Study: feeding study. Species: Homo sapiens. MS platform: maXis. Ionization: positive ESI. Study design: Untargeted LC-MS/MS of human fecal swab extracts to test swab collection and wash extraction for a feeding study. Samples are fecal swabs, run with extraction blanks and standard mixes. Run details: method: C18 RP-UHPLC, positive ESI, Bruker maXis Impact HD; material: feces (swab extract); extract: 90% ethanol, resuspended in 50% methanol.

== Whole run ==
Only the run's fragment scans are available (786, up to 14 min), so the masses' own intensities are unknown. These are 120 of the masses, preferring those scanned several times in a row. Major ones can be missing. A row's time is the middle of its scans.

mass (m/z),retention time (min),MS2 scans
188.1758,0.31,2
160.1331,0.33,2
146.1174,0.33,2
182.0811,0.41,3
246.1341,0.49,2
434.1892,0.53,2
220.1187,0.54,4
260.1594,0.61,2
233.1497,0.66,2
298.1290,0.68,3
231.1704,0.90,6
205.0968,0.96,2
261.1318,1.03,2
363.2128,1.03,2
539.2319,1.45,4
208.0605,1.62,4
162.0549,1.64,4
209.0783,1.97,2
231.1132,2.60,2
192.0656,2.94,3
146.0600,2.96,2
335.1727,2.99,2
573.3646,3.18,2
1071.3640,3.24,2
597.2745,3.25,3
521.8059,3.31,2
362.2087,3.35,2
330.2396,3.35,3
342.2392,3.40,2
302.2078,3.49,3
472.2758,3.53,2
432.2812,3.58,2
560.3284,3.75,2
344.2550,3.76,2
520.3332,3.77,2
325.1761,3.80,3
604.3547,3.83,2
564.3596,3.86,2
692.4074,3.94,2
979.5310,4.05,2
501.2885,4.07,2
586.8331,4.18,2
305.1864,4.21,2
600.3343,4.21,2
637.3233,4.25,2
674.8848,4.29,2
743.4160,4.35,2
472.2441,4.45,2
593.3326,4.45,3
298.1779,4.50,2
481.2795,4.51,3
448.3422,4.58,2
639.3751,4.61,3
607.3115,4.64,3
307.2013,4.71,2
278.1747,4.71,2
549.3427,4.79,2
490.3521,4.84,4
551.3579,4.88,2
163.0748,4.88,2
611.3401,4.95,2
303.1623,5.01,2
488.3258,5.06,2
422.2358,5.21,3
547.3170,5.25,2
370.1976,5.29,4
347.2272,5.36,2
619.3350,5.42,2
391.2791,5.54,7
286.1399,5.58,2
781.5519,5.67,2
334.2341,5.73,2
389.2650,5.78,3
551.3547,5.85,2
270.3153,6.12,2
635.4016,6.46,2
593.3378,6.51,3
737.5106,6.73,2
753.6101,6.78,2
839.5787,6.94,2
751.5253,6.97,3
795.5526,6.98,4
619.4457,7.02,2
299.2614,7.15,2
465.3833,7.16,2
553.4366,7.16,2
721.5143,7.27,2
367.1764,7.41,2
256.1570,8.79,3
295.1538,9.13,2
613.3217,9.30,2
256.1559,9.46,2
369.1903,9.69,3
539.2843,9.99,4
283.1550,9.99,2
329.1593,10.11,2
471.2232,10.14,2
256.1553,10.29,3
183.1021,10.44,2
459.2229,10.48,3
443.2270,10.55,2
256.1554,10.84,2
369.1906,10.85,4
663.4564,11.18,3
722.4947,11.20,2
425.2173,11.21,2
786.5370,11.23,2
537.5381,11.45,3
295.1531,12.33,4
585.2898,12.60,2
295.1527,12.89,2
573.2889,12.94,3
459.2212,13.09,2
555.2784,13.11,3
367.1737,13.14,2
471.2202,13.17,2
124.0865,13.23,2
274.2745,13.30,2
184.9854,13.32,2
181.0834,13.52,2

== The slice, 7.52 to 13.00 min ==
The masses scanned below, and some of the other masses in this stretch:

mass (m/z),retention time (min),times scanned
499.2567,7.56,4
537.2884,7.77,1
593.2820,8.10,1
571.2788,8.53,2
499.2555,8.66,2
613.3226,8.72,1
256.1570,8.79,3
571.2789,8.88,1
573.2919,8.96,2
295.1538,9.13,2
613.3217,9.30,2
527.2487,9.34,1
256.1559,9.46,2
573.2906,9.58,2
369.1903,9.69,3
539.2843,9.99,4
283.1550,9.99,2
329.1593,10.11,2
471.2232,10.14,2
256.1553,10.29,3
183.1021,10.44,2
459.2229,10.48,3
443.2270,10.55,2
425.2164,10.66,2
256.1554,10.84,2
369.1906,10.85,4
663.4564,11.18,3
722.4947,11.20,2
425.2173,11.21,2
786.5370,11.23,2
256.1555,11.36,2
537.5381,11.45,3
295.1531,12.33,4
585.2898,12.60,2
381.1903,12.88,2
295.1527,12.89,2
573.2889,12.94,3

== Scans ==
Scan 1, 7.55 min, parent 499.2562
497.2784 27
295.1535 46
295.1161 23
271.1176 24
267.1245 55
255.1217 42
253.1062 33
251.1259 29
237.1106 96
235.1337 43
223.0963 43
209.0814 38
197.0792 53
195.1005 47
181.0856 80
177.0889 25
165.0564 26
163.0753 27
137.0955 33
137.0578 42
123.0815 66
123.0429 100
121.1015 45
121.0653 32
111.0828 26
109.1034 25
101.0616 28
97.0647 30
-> Low-mass fragments fit 121.1015 C9H13+. Formula candidates: C25H39O10+ 0.26.

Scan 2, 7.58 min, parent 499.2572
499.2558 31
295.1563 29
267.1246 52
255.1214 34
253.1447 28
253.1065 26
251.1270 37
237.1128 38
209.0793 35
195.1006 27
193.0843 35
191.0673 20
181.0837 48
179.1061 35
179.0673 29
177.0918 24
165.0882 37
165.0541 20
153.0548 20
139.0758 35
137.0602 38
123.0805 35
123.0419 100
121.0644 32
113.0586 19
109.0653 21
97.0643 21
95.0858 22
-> Low-mass fragments fit 95.0858 C7H11+.

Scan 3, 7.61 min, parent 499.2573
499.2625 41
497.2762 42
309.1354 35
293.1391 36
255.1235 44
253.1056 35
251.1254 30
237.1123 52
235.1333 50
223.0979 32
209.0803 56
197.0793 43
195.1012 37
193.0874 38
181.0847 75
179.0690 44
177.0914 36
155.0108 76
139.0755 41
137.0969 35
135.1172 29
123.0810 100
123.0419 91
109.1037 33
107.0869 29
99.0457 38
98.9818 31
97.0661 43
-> Tentative composition C23H40NaO10+.
Peaks: m/z 255.1235 C13H19O5+ | m/z 237.1123 C13H17O4+ | m/z 235.1333 C14H19O3+ | m/z 223.0979 C12H15O4+ | m/z 209.0803 C11H13O4+ | m/z 195.1012 C11H15O3+ | m/z 193.0874 C11H13O3+ | m/z 177.0914 C11H13O2+ | m/z 139.0755 C8H11O2+ | m/z 137.0969 C9H13O+ | m/z 135.1172 C10H15+ | m/z 97.0661 C6H9O+

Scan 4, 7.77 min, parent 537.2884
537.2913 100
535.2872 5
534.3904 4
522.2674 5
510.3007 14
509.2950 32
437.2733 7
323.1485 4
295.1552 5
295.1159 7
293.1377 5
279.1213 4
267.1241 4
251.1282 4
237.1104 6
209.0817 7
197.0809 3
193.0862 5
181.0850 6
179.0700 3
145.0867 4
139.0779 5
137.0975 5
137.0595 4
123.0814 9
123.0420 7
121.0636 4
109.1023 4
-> Mass differences fit CO to 509.2950. Low-mass fragments fit 109.1023 C8H13+.

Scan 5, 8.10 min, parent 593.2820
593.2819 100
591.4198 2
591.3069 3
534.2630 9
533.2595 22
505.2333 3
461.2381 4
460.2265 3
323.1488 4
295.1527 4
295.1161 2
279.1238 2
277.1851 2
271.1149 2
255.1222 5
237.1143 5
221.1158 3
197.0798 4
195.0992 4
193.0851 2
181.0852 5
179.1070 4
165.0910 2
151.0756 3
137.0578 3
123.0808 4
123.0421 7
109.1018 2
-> Mass differences fit C2H4O2 to 533.2595, C5H8O4 to 461.2381. Low-mass fragments fit 109.1018 C8H13+.

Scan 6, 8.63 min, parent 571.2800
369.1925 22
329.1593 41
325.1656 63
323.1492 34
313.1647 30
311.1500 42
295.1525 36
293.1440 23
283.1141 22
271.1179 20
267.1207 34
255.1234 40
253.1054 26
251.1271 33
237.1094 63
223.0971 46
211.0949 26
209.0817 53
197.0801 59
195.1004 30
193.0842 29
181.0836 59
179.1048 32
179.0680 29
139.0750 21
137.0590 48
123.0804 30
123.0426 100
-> No confident match or formula.

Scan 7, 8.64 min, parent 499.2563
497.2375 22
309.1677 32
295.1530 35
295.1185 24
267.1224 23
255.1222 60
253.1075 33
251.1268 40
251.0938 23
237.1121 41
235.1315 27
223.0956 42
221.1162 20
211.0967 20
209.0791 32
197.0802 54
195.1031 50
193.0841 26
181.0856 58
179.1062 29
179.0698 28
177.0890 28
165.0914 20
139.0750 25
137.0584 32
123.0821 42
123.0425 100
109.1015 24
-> Low-mass fragments fit 109.1015 C8H13+. Formula candidates: C25H39O10+ 0.30.

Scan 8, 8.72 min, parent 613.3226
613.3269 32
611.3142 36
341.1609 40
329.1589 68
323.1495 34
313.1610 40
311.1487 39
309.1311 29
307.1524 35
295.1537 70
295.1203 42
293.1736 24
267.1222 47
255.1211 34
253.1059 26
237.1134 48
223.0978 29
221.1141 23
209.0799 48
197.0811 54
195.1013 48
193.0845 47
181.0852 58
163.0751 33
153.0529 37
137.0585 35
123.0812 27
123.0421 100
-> Not annotated.

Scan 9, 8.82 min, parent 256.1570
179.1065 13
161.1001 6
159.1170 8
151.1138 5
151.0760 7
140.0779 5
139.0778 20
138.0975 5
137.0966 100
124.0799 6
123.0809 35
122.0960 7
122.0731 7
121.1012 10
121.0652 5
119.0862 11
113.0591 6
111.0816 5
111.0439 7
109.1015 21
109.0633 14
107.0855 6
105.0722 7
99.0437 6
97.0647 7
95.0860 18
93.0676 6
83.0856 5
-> Tentative composition C13H22NO4+. This scan alone may not settle the call.
Peaks: m/z 179.1065 C11H15O2+ | m/z 159.1170 C12H15+ | m/z 151.0760 C9H11O2+ | m/z 137.0966 C9H13O+ | m/z 122.0960 C8H12N+ | m/z 121.1012 C9H13+ | m/z 121.0652 C8H9O+ | m/z 119.0862 C9H11+ | m/z 113.0591 C6H9O2+ | m/z 111.0816 C7H11O+ | m/z 111.0439 C6H7O2+ | m/z 109.1015 C8H13+ | m/z 109.0633 C7H9O+ | m/z 107.0855 C8H11+ | m/z 99.0437 C5H7O2+ | m/z 97.0647 C6H9O+ | m/z 95.0860 C7H11+ | m/z 83.0856 C6H11+

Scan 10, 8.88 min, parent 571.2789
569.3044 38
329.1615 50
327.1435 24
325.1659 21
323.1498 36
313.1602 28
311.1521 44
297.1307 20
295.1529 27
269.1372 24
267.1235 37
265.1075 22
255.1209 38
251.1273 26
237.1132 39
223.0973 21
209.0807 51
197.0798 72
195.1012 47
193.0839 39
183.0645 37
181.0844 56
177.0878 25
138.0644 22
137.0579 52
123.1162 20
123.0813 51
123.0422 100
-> Unknown.

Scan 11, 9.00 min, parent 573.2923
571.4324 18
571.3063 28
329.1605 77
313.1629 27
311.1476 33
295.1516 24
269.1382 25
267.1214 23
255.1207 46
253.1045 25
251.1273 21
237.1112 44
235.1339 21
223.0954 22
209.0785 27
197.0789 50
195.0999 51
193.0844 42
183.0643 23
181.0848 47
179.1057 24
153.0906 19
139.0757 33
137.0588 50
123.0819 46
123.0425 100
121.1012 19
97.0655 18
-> Low-mass fragments fit 121.1012 C9H13+, 97.0655 C6H9O+. Formula candidates: C28H45O12+ 0.31.

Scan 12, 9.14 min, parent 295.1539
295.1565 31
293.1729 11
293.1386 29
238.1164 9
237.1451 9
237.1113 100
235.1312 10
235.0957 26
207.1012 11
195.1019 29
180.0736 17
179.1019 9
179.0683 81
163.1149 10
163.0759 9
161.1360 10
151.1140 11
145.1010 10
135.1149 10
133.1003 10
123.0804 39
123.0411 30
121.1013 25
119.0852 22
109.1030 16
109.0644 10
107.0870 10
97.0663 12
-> Tentative composition C16H23O5+. This spectrum alone may not be enough to confirm it.
Peaks: m/z 295.1565 C16H23O5+ (precursor) | m/z 237.1113 C13H17O4+ | m/z 235.1312 C14H19O3+ | m/z 235.0957 C13H15O4+ | m/z 207.1012 C12H15O3+ | m/z 195.1019 C11H15O3+ | m/z 163.0759 C10H11O2+ | m/z 145.1010 C11H13+ | m/z 133.1003 C10H13+ | m/z 121.1013 C9H13+ | m/z 119.0852 C9H11+ | m/z 109.0644 C7H9O+

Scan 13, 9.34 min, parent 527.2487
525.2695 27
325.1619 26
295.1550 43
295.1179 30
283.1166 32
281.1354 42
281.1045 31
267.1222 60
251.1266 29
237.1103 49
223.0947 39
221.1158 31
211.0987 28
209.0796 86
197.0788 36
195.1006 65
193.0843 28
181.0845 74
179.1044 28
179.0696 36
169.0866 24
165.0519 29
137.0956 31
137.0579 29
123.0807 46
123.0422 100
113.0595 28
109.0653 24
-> Unassigned.

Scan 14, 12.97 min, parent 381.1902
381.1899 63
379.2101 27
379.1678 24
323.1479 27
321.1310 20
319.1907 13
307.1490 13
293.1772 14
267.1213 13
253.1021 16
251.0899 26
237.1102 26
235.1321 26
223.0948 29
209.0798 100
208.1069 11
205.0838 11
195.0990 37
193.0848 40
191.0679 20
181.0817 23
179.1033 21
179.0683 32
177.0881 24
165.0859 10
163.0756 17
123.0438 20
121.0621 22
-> C18H30NaO7+; most likely C18H30O7 as [M+Na]+. No structure assigned.
Peaks: m/z 381.1899 C18H30NaO7+ (precursor) | m/z 321.1310 C15H22NaO6+ | m/z 307.1490 C15H24NaO5+ | m/z 253.1021 C11H18NaO5+ | m/z 251.0899 C11H16NaO5+ | m/z 195.0990 C9H16NaO3+ | m/z 191.0679 C9H12NaO3+ | m/z 181.0817 C8H14NaO3+ | m/z 179.1033 C9H16NaO2+ | m/z 179.0683 C8H12NaO3+ | m/z 177.0881 C9H14NaO2+ | m/z 163.0756 C10H11O2+ | m/z 121.0621 C6H10NaO+

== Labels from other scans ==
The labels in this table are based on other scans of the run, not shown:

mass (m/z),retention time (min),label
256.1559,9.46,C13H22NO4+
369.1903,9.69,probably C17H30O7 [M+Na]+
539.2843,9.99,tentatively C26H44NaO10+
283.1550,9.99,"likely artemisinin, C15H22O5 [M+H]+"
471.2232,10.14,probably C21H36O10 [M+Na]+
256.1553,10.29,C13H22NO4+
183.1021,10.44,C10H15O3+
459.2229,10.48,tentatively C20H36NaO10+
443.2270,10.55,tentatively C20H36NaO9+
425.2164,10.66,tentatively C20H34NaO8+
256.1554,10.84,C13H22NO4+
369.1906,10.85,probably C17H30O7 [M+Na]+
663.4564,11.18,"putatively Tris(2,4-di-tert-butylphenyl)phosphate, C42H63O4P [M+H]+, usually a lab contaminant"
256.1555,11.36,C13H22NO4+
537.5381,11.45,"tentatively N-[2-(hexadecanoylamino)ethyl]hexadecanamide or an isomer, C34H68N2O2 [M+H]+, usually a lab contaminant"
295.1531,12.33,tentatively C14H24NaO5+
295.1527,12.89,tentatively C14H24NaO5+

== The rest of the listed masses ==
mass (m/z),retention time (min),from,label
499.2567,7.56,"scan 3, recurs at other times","tentatively C23H40NaO10+ (perhaps background, or a peak's tail)"
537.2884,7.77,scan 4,unlabelled
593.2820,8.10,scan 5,unlabelled
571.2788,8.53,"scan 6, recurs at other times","unlabelled (perhaps background, or a peak's tail)"
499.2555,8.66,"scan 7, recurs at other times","unlabelled (perhaps background, or a peak's tail)"
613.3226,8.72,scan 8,unlabelled
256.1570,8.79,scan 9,tentatively C13H22NO4+
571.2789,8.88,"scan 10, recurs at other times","unlabelled (perhaps background, or a peak's tail)"
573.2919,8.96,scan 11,unlabelled
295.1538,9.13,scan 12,tentatively C16H23O5+
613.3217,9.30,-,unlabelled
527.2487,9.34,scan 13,unlabelled
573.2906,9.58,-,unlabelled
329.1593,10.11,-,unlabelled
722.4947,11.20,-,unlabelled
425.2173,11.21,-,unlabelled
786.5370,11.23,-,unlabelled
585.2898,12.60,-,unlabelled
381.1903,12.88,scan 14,probably C18H30O7 [M+Na]+
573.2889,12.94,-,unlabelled